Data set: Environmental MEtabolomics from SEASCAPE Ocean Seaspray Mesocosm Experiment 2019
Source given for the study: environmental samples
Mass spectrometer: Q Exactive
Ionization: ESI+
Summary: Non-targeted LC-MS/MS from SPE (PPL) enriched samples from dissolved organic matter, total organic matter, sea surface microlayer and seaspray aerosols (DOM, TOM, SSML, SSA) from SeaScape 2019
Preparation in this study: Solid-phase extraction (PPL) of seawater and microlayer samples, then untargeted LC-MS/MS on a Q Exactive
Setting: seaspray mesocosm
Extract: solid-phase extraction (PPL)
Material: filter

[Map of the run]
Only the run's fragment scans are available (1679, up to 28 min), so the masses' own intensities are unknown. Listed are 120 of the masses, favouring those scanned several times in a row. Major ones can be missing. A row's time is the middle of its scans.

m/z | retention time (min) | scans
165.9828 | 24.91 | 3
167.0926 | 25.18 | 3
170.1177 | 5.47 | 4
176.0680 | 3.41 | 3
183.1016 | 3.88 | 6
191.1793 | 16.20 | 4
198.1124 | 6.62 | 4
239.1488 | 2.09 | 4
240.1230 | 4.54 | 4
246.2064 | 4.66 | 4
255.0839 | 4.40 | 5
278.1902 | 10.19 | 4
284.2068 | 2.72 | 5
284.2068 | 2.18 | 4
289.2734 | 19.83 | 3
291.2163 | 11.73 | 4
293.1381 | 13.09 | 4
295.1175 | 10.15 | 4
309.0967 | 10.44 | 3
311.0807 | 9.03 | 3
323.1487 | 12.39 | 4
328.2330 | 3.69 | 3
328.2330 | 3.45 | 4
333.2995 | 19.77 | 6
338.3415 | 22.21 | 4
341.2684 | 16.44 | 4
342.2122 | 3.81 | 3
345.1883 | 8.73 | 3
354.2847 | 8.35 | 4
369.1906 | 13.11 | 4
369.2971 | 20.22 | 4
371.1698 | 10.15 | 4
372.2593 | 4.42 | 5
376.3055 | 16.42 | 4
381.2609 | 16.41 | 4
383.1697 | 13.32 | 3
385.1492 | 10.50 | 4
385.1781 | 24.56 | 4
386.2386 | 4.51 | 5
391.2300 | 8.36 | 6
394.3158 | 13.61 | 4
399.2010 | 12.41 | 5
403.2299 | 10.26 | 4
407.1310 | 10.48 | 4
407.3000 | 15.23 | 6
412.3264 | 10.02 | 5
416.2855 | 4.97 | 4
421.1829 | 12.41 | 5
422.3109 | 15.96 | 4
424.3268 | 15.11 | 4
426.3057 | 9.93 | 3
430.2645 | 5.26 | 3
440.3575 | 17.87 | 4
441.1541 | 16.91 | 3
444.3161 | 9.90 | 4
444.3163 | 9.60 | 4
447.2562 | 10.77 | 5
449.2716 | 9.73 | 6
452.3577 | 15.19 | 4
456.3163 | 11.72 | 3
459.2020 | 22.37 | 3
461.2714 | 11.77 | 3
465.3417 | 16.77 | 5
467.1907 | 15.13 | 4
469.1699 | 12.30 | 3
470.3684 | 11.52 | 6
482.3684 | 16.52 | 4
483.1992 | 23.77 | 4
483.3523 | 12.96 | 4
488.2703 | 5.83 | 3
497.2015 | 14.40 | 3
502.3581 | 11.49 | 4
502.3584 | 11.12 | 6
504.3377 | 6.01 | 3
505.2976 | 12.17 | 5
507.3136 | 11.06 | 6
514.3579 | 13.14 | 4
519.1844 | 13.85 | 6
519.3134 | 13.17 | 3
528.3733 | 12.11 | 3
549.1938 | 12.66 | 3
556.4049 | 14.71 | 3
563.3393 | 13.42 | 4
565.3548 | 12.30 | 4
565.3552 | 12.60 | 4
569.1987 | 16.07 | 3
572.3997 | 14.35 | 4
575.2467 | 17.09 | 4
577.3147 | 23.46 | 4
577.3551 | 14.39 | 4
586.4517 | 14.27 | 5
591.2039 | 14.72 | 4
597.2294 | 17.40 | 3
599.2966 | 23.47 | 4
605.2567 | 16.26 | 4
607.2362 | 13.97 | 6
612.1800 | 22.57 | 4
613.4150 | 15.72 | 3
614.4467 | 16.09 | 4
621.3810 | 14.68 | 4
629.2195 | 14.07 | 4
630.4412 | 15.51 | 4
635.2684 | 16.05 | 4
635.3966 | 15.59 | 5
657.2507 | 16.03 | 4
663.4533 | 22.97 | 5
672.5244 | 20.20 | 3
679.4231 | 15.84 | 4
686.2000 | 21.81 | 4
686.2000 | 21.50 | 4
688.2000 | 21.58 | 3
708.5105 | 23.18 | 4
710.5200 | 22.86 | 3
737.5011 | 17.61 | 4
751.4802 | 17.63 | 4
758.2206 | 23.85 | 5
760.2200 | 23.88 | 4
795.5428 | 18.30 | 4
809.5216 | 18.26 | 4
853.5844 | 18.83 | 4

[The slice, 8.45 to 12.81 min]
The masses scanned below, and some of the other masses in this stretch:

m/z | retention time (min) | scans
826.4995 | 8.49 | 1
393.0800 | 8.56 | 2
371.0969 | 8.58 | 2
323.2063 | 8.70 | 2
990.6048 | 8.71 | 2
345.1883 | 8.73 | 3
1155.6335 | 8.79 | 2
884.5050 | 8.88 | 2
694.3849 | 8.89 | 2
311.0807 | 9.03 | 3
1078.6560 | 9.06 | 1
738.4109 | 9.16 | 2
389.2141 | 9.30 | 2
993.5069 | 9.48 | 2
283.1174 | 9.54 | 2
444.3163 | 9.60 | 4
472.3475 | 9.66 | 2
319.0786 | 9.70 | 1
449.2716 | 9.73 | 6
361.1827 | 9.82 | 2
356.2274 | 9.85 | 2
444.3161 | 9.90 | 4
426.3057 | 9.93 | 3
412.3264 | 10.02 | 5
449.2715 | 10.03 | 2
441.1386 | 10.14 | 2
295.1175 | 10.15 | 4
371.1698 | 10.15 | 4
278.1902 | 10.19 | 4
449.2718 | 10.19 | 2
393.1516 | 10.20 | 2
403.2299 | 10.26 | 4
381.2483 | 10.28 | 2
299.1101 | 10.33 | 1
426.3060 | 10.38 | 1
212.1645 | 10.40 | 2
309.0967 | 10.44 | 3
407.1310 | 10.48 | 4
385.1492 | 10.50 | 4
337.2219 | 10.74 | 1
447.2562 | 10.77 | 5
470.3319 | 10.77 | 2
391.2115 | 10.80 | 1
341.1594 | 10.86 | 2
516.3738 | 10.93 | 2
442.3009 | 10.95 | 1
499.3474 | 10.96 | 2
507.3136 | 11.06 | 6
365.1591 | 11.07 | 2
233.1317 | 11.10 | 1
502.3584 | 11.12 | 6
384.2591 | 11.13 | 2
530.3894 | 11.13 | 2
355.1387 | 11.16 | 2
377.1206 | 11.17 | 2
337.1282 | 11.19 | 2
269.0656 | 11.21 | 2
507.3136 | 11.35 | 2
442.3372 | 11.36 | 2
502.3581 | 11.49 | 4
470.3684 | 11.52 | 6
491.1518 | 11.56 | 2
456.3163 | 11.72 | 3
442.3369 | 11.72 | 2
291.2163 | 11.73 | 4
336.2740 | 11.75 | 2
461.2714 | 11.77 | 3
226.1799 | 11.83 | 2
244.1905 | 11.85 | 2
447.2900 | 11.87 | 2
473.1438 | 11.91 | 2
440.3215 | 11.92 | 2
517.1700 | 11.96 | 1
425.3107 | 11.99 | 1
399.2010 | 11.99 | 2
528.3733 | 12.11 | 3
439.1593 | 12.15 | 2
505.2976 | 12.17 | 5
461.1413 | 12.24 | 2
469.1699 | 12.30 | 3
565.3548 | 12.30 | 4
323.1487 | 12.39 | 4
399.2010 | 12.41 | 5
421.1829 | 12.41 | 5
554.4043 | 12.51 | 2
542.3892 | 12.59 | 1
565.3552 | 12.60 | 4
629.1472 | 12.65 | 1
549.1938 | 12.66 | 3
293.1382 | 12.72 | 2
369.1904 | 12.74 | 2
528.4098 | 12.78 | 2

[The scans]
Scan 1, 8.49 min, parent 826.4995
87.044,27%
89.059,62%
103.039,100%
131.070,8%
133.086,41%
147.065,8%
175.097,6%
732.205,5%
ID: Low-mass fragments fit 147.065 C6H11O4+, 133.086 C6H13O3+, 103.039 C4H7O3+, 89.059 C4H9O2+, 87.044 C4H7O2+. Possible markers: 133.086 (polyethylene glycol unit), 89.059 (polyethylene glycol unit).

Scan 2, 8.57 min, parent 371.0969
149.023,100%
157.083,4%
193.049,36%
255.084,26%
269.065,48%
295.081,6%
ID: C16H19O10+; most likely C16H18O10 as [M+H]+. No structure assigned. Estimated probability 0.81.
Peaks:
- 295.081 C14H15O7+ (loss of C2H4O3)
- 269.065 C12H13O7+ (loss of C4H6O3)
- 193.049 C10H9O4+ (loss of C6H10O6)
- 149.023 C8H5O3+

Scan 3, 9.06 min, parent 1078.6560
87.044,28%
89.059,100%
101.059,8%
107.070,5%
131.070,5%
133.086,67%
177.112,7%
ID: Tentative composition C47H100NO25+. Estimated probability 0.61.
Possible structures for C47H96O25 [M+NH4]+ (probability):
- OCCOCCOCCOCCOCCOCCOCCOCCOCCOCCOCCOCCOCCOCCOCCOCCOCCOCCOCCOCCOCCOCCOCC(O)CO (in silico): 7%
- COC(O)COCCOCCOCCOCCOCCOCCOCCOCCOCCOCCOCCOCCOCCOCCOCCOCCOCCOCCOCCOCCOCCOCCO: 5%
- not listed: 88%
Peaks:
- 177.112 C8H17O4+
- 133.086 C6H13O3+
- 131.070 C6H11O3+
- 107.070 C4H11O3+
- 101.059 C5H9O2+
- 89.059 C4H9O2+
- 87.044 C4H7O2+

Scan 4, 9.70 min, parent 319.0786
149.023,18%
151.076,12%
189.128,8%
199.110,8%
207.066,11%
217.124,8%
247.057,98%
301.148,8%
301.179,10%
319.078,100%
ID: Tentative composition C14H16NaO7+. Estimated probability 0.67.
Peaks:
- 319.078 precursor
- 247.057 C11H12NaO5+ (loss of C3H4O2)
- 149.023 C8H5O3+ (loss of C6H11NaO4)

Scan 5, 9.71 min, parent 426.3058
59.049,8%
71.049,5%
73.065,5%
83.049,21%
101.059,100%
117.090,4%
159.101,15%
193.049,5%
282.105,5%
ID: C20H44NO8+; most likely C20H40O8 as [M+NH4]+. No structure assigned. Estimated probability 0.72.
Peaks:
- 159.101 C8H15O3+
- 117.090 C6H13O2+
- 101.059 C5H9O2+
- 83.049 C5H7O+
- 73.065 C4H9O+
- 71.049 C4H7O+
- 59.049 C3H7O+

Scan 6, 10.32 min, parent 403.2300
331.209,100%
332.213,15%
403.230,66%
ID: C18H36NaO8+; most likely C18H36O8 as [M+Na]+. No structure assigned. Estimated probability 0.85.
Peaks:
- 403.230 precursor
- 331.209 C15H32NaO6+ (loss of C3H4O2)

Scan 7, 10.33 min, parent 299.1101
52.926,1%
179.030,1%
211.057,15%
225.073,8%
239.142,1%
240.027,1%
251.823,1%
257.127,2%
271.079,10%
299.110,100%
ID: [M+Na]+ of C12H20O7; best candidate, uncertain: Triethyl citrate, CCOC(=O)CC(O)(CC(=O)OCC)C(=O)OCC. A better scan would help confirm this. Estimated probability 0.57.
Possible structures for C12H20O7 [M+Na]+ (probability):
- Triethyl citrate, CCOC(=O)CC(O)(CC(=O)OCC)C(=O)OCC: 57%
- not listed: 43%
Peaks:
- 299.110 precursor
- 271.079 C10H16NaO7+ (loss of C2H4)
- 225.073 C9H14NaO5+ (loss of C3H6O2)
- 211.057 C8H12NaO5+ (loss of C4H8O2)

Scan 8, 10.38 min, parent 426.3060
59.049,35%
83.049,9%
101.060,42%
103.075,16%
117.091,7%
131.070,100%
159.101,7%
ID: Tentative composition C20H44NO8+. Estimated probability 0.67.
Peaks:
- 159.101 C8H15O3+
- 131.070 C6H11O3+
- 117.091 C6H13O2+
- 103.075 C5H11O2+
- 101.060 C5H9O2+
- 83.049 C5H7O+
- 59.049 C3H7O+

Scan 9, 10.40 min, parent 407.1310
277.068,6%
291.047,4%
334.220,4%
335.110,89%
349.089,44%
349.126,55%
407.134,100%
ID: Tentative formulas, best first: C18H24NaO9+, score 0.30.

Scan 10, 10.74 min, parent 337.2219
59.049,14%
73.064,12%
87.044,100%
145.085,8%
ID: Tentative formulas, best first: C16H33O7+, score 0.73. Top candidate: [M+H]+ of C16H32O7. Under C16H33O7+: peaks explained: 145.085 C7H13O3+, 87.044 C4H7O2+, 73.064 C4H9O+, 59.049 C3H7O+.

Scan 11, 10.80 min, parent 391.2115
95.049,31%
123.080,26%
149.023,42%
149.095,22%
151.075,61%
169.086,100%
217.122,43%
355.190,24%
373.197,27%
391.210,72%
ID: C22H31O6+; most likely C22H30O6 as [M+H]+. No structure assigned. Estimated probability 0.90.
Peaks:
- 391.210 precursor
- 355.190 C22H27O4+ (loss of 2 H2O)
- 217.122 C14H17O2+ (loss of C8H14O4)
- 169.086 C9H13O3+
- 151.075 C9H11O2+
- 149.095 C10H13O+
- 149.023 C8H5O3+
- 123.080 C8H11O+
- 95.049 C6H7O+

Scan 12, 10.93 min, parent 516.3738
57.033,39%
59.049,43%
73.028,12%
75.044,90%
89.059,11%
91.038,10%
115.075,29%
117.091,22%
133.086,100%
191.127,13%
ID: C24H54NO10+; most likely C24H50O10 as [M+NH4]+. No structure assigned. Estimated probability 0.86.
Peaks:
- 191.127 C9H19O4+
- 133.086 C6H13O3+
- 117.091 C6H13O2+
- 115.075 C6H11O2+
- 91.038 C3H7O3+
- 89.059 C4H9O2+
- 75.044 C3H7O2+
- 73.028 C3H5O2+
- 59.049 C3H7O+
- 57.033 C3H5O+

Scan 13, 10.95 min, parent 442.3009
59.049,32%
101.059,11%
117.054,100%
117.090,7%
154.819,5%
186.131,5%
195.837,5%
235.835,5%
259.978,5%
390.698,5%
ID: C20H44NO9+; most likely C20H40O9 as [M+NH4]+. No structure assigned. A better scan would help confirm this. Estimated probability 0.71.
Possible structures for C20H40O9 [M+NH4]+ (probability):
- CCC(C)COCCOCCOCCOCCOCCOCCOCC(=O)OC: 21%
- COCCOCCOCCOCCOCCOCCOCCC(=O)OC(C)(C)C: 17%
- CCCCCOCCOCCOCCOCCOCCOCCOCC(=O)OC: 4%
- not listed: 58%
Peaks:
- 117.090 C6H13O2+
- 117.054 C5H9O3+
- 101.059 C5H9O2+
- 59.049 C3H7O+

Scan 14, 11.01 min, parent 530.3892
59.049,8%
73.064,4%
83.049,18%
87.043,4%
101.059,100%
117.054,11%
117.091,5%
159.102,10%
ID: C25H56NO10+; most likely C25H52O10 as [M+NH4]+. No structure assigned. Estimated probability 0.81.
Peaks:
- 159.102 C8H15O3+
- 117.091 C6H13O2+
- 117.054 C5H9O3+
- 101.059 C5H9O2+
- 87.043 C4H7O2+
- 83.049 C5H7O+
- 73.064 C4H9O+
- 59.049 C3H7O+

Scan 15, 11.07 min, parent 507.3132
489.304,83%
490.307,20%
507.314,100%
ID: Tentative composition C23H48NaO10+. Another ion of the same compound would help confirm this. Estimated probability 0.70.
Peaks:
- 507.314 precursor
- 489.304 C23H46NaO9+ (loss of H2O)

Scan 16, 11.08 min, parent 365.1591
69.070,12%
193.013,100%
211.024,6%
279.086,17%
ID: Tentative composition C19H25O7+. Estimated probability 0.83.
Peaks:
- 279.086 C14H15O6+ (loss of C5H10O)
- 211.024 C9H7O6+ (loss of C10H18O)
- 193.013 C9H5O5+ (loss of C10H20O2)
- 69.070 C5H9+

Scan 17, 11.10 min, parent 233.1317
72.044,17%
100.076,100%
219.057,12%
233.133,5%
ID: Tentative formulas, best first: C10H21N2O2S+, score 0.52. Top candidate: [M+H]+ of C10H20N2O2S. Under C10H21N2O2S+: fragments: 100.076 C5H10NO+, 72.044 C3H6NO+.

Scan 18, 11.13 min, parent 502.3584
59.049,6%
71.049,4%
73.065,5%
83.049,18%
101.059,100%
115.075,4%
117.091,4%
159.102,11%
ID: Tentative composition C23H52NO10+. Estimated probability 0.72.
Peaks:
- 159.102 C8H15O3+
- 117.091 C6H13O2+
- 115.075 C6H11O2+
- 101.059 C5H9O2+
- 83.049 C5H7O+
- 73.065 C4H9O+
- 71.049 C4H7O+
- 59.049 C3H7O+

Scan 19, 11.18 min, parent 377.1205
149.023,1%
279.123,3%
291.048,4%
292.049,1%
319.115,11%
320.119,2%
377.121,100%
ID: Tentative composition C17H22NaO8+. Estimated probability 0.58.
Peaks:
- 377.121 precursor
- 319.115 C15H20NaO6+ (loss of C2H2O2)
- 291.048 C12H12NaO7+ (loss of C5H10O)
- 279.123 C15H19O5+ (loss of C2H3NaO3)
- 149.023 C8H5O3+

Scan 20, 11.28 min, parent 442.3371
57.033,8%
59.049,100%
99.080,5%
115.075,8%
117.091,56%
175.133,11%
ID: Likely PPG (7), CC(O)COC(C)COC(C)COC(C)COC(C)COC(C)COC(C)CO (C21H44O8, [M+NH4]+). Estimated probability 0.85. Class: Organooxygen compounds.
Possible structures for C21H44O8 [M+NH4]+ (probability):
- PPG (7), CC(O)COC(C)COC(C)COC(C)COC(C)COC(C)COC(C)CO: 85%
- CC(O)COCC(C)OCC(C)OCC(C)OCC(C)OCC(C)OCC(C)O: 3%
- not listed: 12%
Peaks:
- 175.133 C9H19O3+
- 117.091 C6H13O2+
- 115.075 C6H11O2+
- 99.080 C6H11O+
- 59.049 C3H7O+
- 57.033 C3H5O+

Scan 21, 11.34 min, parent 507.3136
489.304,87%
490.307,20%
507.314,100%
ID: Tentative composition C23H48NaO10+. Another ion of the same compound would help confirm this. Estimated probability 0.70.
Peaks:
- 507.314 precursor
- 489.304 C23H46NaO9+ (loss of H2O)

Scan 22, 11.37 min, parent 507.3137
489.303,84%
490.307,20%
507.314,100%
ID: Tentative composition C23H48NaO10+. Another ion of the same compound would help confirm this. Estimated probability 0.70.
Peaks:
- 507.314 precursor
- 489.303 C23H46NaO9+ (loss of H2O)

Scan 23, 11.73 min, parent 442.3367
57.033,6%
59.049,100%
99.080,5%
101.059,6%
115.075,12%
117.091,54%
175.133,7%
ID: Likely PPG (7), CC(O)COC(C)COC(C)COC(C)COC(C)COC(C)COC(C)CO (C21H44O8, [M+NH4]+). Estimated probability 0.85. Class: Organooxygen compounds.
Possible structures for C21H44O8 [M+NH4]+ (probability):
- PPG (7), CC(O)COC(C)COC(C)COC(C)COC(C)COC(C)COC(C)CO: 85%
- CC(O)COCC(C)OCC(C)OCC(C)OCC(C)OCC(C)OCC(C)O: 3%
- not listed: 12%
Peaks:
- 175.133 C9H19O3+
- 117.091 C6H13O2+
- 115.075 C6H11O2+
- 101.059 C5H9O2+
- 99.080 C6H11O+
- 59.049 C3H7O+
- 57.033 C3H5O+

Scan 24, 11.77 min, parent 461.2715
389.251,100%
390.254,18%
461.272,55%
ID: C21H42NaO9+; most likely C21H42O9 as [M+Na]+. No structure assigned. Estimated probability 0.78.
Possible structures for C21H42O9 [M+Na]+ (probability):
- CC(O)COC(C)COC(C)COC(C)COC(C)COC(C)COCCC(=O)O: 24%
- CC(O)COC(C)COC(C)COC(C)COC(C)COC(C)COC(C)C(=O)O (in silico): 11%
- not listed: 65%
Peaks:
- 461.272 precursor
- 389.251 C18H38NaO7+ (loss of C3H4O2)

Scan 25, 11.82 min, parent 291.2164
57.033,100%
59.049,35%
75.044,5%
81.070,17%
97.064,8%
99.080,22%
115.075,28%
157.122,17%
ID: [M+H]+ of C15H30O5; a weak lead is C=CCOCC(C)OCC(C)OCC(C)OCC(C)O or something close to it. Estimated probability 0.51.
Possible structures for C15H30O5 [M+H]+ (probability):
- C=CCOCC(C)OCC(C)OCC(C)OCC(C)O: 40%
- 2-[2-[2-(2-prop-2-enoxypropoxy)propoxy]propoxy]propan-1-ol, C=CCOC(C)COC(C)COC(C)COC(C)CO: 18%
- not listed: 42%
Peaks:
- 157.122 C9H17O2+ (loss of C6H14O3)
- 115.075 C6H11O2+ (loss of C9H20O3)
- 99.080 C6H11O+ (loss of C9H20O4)
- 97.064 C6H9O+
- 81.070 C6H9+
- 75.044 C3H7O2+
- 59.049 C3H7O+
- 57.033 C3H5O+

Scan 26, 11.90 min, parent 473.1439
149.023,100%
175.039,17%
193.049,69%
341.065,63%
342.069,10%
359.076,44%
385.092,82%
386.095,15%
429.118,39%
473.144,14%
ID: [M+H]+ of C24H24O10; a weak lead is O=C1OCCOCCOC(=O)c2cccc(c2)C(=O)OCCOCCOC(=O)c2cccc1c2 or something close to it. Estimated probability 0.52. Class: Carboxylic acids and derivatives.
Peaks:
- 473.144 precursor
- 429.118 C22H21O9+ (loss of C2H4O)
- 385.092 C20H17O8+ (loss of C4H8O2)
- 359.076 C18H15O8+ (loss of C6H10O2)
- 341.065 C18H13O7+ (loss of C6H12O3)
- 193.049 C10H9O4+
- 175.039 C10H7O3+
- 149.023 C8H5O3+

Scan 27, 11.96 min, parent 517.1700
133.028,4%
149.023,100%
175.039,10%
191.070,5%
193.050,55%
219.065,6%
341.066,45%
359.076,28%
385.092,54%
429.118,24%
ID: The ion is C26H29O11+. Estimated probability 0.95. Class: Carboxylic acids and derivatives.
Peaks:
- 429.118 C22H21O9+ (loss of C4H8O2)
- 385.092 C20H17O8+ (loss of C6H12O3)
- 359.076 C18H15O8+ (loss of C8H14O3)
- 341.066 C18H13O7+ (loss of C8H16O4)
- 219.065 C12H11O4+
- 193.050 C10H9O4+
- 191.070 C11H11O3+
- 175.039 C10H7O3+
- 149.023 C8H5O3+
- 133.028 C8H5O2+

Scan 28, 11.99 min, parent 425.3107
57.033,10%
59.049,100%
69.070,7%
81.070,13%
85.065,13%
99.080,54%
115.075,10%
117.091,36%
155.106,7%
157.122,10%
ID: C21H44O8, [M+H]+: PPG (7) or an isomer (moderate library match). CC(O)COC(C)COC(C)COC(C)COC(C)COC(C)COC(C)CO. (Organic oxygen compounds / Organooxygen compounds).
Peaks:
- 117.091 C6H13O2+
- 115.075 C6H11O2+
- 99.080 C6H11O+
- 59.049 C3H7O+
- 57.033 C3H5O+

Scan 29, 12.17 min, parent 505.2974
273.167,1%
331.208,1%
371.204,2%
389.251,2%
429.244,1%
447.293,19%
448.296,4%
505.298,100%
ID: C23H46NaO10+; most likely C23H46O10 as [M+Na]+. No structure assigned. Estimated probability 0.97.
Possible structures for C23H46O10 [M+Na]+ (probability):
- CC(O)COC(C)COC(C)COC(C)COC(C)COC(C)COC(C)COCC(=O)O (in silico): 12%
- CC(CO)OCC(C)OCC(C)OCC(C)OCC(C)OCC(C)OCC(C)OCC(=O)O (in silico): 7%
- not listed: 81%
Peaks:
- 505.298 precursor
- 429.244 C20H38NaO8+ (loss of C3H8O2)
- 389.251 C18H38NaO7+ (loss of C5H8O3)
- 371.204 C17H32NaO7+ (loss of C6H14O3)
- 331.208 C15H32NaO6+ (loss of C8H14O4)
- 273.167 C12H26NaO5+

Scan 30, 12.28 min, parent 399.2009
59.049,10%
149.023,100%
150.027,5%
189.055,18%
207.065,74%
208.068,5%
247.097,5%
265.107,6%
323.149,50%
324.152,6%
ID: C20H31O8+; most likely C20H30O8 as [M+H]+. No structure assigned. Estimated probability 0.93. Class: Benzene and substituted derivatives.
Possible structures for C20H30O8 [M+H]+ (probability):
- bis[2-(2-hydroxypropoxy)propyl] benzene-1,4-dicarboxylate, CC(O)COC(C)COC(=O)c1ccc(C(=O)OCC(C)OCC(C)O)cc1: 21%
- CC(O)COCC(C)OC(=O)c1ccc(C(=O)OC(C)COCC(C)O)cc1: 8%
- bis[3-(3-hydroxypropoxy)propyl] benzene-1,4-dicarboxylate, O=C(OCCCOCCCO)c1ccc(C(=O)OCCCOCCCO)cc1: 6%
- bis[3-(3-hydroxypropoxy)propyl] benzene-1,3-dicarboxylate, O=C(OCCCOCCCO)c1cccc(C(=O)OCCCOCCCO)c1: 5%
- not listed: 60%
Peaks:
- 323.149 C17H23O6+ (loss of C3H8O2)
- 265.107 C14H17O5+ (loss of C6H14O3)
- 207.065 C11H11O4+ (loss of C9H20O4)
- 189.055 C11H9O3+
- 149.023 C8H5O3+
- 59.049 C3H7O+

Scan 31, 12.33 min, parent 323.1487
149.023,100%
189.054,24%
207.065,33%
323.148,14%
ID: The ion is C17H23O6+. Estimated probability 0.93. Class: Benzene and substituted derivatives.
Peaks:
- 323.148 precursor
- 207.065 C11H11O4+ (loss of C6H12O2)
- 189.054 C11H9O3+ (loss of C6H14O3)
- 149.023 C8H5O3+ (loss of C9H18O3)

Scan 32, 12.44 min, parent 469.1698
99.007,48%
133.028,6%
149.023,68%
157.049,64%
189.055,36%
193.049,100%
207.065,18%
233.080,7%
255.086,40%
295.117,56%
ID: The ion is C22H29O11+. Estimated probability 0.92.
Peaks:
- 295.117 C15H19O6+ (loss of C7H10O5)
- 255.086 C12H15O6+
- 233.080 C13H13O4+
- 207.065 C11H11O4+
- 193.049 C10H9O4+
- 189.055 C11H9O3+
- 157.049 C7H9O4+
- 149.023 C8H5O3+
- 133.028 C8H5O2+
- 99.007 C4H3O3+

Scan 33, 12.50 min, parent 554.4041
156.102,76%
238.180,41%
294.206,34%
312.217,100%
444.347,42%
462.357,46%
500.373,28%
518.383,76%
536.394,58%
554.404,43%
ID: The ion is C31H56NO7+. Estimated probability 0.91.
Peaks:
- 554.404 precursor
- 536.394 C31H54NO6+ (loss of H2O)
- 518.383 C31H52NO5+ (loss of 2 H2O)
- 500.373 C31H50NO4+ (loss of 3 H2O)
- 462.357 C28H48NO4+ (loss of C3H8O3)
- 444.347 C28H46NO3+
- 312.217 C17H30NO4+
- 294.206 C17H28NO3+
- 238.180 C14H24NO2+
- 156.102 C8H14NO2+

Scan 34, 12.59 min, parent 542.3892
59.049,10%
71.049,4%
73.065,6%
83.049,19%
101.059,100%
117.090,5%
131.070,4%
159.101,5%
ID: C26H56NO10+; most likely C26H52O10 as [M+NH4]+. No structure assigned. Estimated probability 0.80. Class: Carboxylic acids and derivatives.
Possible structures for C26H52O10 [M+NH4]+ (probability):
- CC(=O)OCC(C)OCC(C)OCC(C)OCC(C)OCC(C)OCC(C)OCC(C)OCC(C)O (in silico): 15%
- CC(=O)OCCCOCCCOCCCOCCCOCCCOCCCOCCCOCCCO: 9%
- CC(=O)OC(C)COC(C)COC(C)COC(C)COC(C)COC(C)COC(C)COC(C)CO (in silico): 3%
- not listed: 73%
Peaks:
- 159.101 C8H15O3+
- 131.070 C6H11O3+
- 117.090 C6H13O2+
- 101.059 C5H9O2+
- 83.049 C5H7O+
- 73.065 C4H9O+
- 71.049 C4H7O+
- 59.049 C3H7O+

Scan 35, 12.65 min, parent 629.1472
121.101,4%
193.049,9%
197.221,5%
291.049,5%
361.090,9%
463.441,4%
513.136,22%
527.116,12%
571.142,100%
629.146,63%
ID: C28H30NaO15+; most likely C28H30O15 as [M+Na]+. No structure assigned. Estimated probability 0.88.
Peaks:
- 629.146 precursor
- 513.136 C24H26NaO11+ (loss of C4H4O4)
- 291.049 C14H11O7+
- 193.049 C10H9O4+
- 121.101 C9H13+

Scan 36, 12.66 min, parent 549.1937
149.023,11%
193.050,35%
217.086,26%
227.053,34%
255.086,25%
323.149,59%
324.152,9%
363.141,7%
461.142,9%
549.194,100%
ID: C25H34NaO12+; most likely C25H34O12 as [M+Na]+. No structure assigned. Estimated probability 0.91.
Peaks:
- 549.194 precursor
- 363.141 C17H24NaO7+ (loss of C8H10O5)
- 323.149 C17H23O6+
- 255.086 C12H15O6+
- 227.053 C8H12NaO6+
- 217.086 C13H13O3+
- 193.050 C10H9O4+
- 149.023 C8H5O3+

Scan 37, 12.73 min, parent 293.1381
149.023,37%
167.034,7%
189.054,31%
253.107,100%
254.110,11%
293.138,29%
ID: Tentative composition C16H21O5+. Estimated probability 0.78.
Peaks:
- 293.138 precursor
- 253.107 C13H17O5+ (loss of C3H4)
- 189.054 C11H9O3+ (loss of C5H12O2)
- 167.034 C8H7O4+ (loss of C8H14O)
- 149.023 C8H5O3+ (loss of C8H16O2)

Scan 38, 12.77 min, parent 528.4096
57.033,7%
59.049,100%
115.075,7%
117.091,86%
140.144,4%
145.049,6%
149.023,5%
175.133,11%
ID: C26H58NO9+; most likely C26H54O9 as [M+NH4]+. No structure assigned. Estimated probability 0.93. Class: Organooxygen compounds.
Possible structures for C26H54O9 [M+NH4]+ (probability):
- CCOC(C)COC(C)COC(C)COC(C)COC(C)COC(C)COC(C)COC(C)CO: 35%
- CCOCC(C)OCC(C)OCC(C)OCC(C)OCC(C)OCC(C)OCC(C)OCC(C)O: 19%
- not listed: 46%
Peaks:
- 175.133 C9H19O3+
- 149.023 C8H5O3+
- 145.049 C6H9O4+
- 117.091 C6H13O2+
- 115.075 C6H11O2+
- 59.049 C3H7O+
- 57.033 C3H5O+

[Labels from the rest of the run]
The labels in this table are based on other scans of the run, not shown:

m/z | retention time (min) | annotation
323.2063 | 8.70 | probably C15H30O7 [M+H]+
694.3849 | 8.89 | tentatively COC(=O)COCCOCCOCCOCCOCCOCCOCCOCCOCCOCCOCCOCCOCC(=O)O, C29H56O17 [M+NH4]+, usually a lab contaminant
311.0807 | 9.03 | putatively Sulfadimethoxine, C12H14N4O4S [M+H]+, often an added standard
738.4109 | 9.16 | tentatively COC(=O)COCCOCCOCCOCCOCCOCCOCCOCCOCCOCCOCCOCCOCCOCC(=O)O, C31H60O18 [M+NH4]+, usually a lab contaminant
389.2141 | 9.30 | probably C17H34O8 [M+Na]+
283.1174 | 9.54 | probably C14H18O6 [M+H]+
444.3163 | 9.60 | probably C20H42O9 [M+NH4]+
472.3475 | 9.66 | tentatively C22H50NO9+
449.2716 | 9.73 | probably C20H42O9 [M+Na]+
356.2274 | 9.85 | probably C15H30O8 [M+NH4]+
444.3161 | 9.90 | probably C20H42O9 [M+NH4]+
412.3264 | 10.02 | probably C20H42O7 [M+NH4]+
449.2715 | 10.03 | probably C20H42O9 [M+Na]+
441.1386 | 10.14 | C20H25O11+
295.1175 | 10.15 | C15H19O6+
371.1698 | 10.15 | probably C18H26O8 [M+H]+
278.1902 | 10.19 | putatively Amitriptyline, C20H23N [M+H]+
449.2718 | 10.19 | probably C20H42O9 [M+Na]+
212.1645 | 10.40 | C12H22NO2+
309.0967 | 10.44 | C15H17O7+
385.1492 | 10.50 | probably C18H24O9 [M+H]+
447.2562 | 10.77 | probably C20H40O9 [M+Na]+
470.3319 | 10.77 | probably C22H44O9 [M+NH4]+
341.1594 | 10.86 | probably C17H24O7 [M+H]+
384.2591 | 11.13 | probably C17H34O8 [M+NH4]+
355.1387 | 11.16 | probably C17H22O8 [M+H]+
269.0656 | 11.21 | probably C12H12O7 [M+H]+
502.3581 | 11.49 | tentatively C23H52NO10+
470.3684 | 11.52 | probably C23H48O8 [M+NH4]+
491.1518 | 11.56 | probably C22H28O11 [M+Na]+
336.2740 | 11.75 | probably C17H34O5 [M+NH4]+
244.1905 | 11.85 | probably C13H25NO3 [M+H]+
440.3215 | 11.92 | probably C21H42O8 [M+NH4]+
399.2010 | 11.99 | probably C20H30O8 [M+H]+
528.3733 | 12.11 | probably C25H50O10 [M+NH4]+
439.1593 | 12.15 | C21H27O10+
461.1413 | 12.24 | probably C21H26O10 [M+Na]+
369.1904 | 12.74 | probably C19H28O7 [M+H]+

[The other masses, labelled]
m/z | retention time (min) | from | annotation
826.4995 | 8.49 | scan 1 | not assigned
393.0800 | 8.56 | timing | probably [M+Na]+ of the molecule that gives 371.0969 (C16H18O10)
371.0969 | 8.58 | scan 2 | probably C16H18O10 [M+H]+
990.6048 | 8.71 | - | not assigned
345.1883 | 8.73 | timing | probably [M+Na]+ of the molecule that gives 323.2063 (C15H30O7)
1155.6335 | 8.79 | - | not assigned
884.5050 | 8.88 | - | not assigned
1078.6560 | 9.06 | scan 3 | tentatively C47H100NO25+
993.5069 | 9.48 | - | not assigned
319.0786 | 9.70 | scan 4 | tentatively C14H16NaO7+
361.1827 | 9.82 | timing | probably [M+Na]+ of the molecule that gives 356.2274 (C15H30O8)
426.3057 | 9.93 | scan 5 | probably C20H40O8 [M+NH4]+
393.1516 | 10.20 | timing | probably [M+Na]+ of the molecule that gives 371.1698 (C18H26O8)
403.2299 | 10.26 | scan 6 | probably C18H36O8 [M+Na]+
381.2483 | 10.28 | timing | probably [M+H]+ of the molecule that gives 403.2299 (C18H36O8)
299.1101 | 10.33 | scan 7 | tentatively Triethyl citrate, C12H20O7 [M+Na]+, usually a lab contaminant
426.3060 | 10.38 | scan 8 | tentatively C20H44NO8+
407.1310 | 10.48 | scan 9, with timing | probably [M+Na]+ of the molecule that gives 385.1492 (C18H24O9)
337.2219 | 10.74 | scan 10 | not assigned
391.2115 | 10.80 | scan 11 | probably C22H30O6 [M+H]+
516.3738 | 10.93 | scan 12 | probably C24H50O10 [M+NH4]+
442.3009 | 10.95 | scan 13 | probably C20H40O9 [M+NH4]+
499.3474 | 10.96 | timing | probably [M+H]+ of the molecule that gives 516.3738 (C24H50O10)
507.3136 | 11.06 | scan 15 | tentatively C23H48NaO10+
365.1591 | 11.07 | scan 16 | tentatively C19H25O7+
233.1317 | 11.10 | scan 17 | not assigned
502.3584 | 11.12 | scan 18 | tentatively C23H52NO10+
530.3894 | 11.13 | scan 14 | probably C25H52O10 [M+NH4]+
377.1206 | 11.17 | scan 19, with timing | probably [M+Na]+ of the molecule that gives 355.1387 (C17H22O8)
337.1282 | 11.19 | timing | probably [M+H-H2O]+ of the molecule that gives 355.1387 (C17H22O8)
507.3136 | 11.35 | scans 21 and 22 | tentatively C23H48NaO10+
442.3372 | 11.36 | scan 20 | likely PPG (7), C21H44O8 [M+NH4]+, usually a lab contaminant
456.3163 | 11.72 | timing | probably [M+NH4]+ of the molecule that gives 461.2714 (C21H42O9)
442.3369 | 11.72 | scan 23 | likely PPG (7), C21H44O8 [M+NH4]+, usually a lab contaminant
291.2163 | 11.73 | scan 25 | tentatively C=CCOCC(C)OCC(C)OCC(C)OCC(C)O or an isomer, C15H30O5 [M+H]+, usually a lab contaminant
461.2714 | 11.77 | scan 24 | probably C21H42O9 [M+Na]+
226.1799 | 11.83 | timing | probably [M+H-H2O]+ of the molecule that gives 244.1905 (C13H25NO3)
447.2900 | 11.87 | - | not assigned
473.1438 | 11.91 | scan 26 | tentatively O=C1OCCOCCOC(=O)c2cccc(c2)C(=O)OCCOCCOC(=O)c2cccc1c2 or an isomer, C24H24O10 [M+H]+, usually a lab contaminant
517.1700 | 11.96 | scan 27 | C26H29O11+
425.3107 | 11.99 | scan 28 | tentatively PPG (7) or an isomer, C21H44O8 [M+H]+, usually a lab contaminant
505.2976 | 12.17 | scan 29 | probably C23H46O10 [M+Na]+
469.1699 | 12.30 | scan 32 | C22H29O11+
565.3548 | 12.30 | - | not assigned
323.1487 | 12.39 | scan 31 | C17H23O6+
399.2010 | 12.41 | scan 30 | probably C20H30O8 [M+H]+
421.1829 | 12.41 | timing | probably [M+Na]+ of the molecule that gives 399.2010 (C20H30O8)
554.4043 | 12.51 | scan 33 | C31H56NO7+
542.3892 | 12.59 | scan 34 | probably C26H52O10 [M+NH4]+
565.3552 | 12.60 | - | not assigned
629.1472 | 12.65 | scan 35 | probably C28H30O15 [M+Na]+
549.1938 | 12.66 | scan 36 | probably C25H34O12 [M+Na]+
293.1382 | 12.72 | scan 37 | tentatively C16H21O5+
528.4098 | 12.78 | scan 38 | probably C26H54O9 [M+NH4]+

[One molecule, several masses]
- At 8.58 min, 2 masses probably come from one molecule, C16H18O10: 371.0969 [M+H]+ and 393.0800 [M+Na]+.
- At 8.70 min, 2 masses probably come from one molecule, C15H30O7: 323.2063 [M+H]+ and 345.1883 [M+Na]+.
- At 9.85 min, 2 masses probably come from one molecule, C15H30O8: 356.2274 [M+NH4]+ and 361.1827 [M+Na]+.
- At 10.15 min, 2 masses probably come from one molecule, C18H26O8: 371.1698 [M+H]+ and 393.1516 [M+Na]+.
- At 10.26 min, 2 masses probably come from one molecule, C18H36O8: 403.2299 [M+Na]+ and 381.2483 [M+H]+.
- At 10.50 min, 2 masses probably come from one molecule, C18H24O9: 385.1492 [M+H]+ and 407.1310 [M+Na]+.
- At 10.93 min, 2 masses probably come from one molecule, C24H50O10: 516.3738 [M+NH4]+ and 499.3474 [M+H]+.
- At 11.16 min, 3 masses probably come from one molecule, C17H22O8: 355.1387 [M+H]+, 377.1206 [M+Na]+ and 337.1282 [M+H-H2O]+.
- At 11.77 min, 2 masses probably come from one molecule, C21H42O9: 461.2714 [M+Na]+ and 456.3163 [M+NH4]+.
- At 11.85 min, 2 masses probably come from one molecule, C13H25NO3: 244.1905 [M+H]+ and 226.1799 [M+H-H2O]+.
- At 12.41 min, 2 masses probably come from one molecule, C20H30O8: 399.2010 [M+H]+ and 421.1829 [M+Na]+.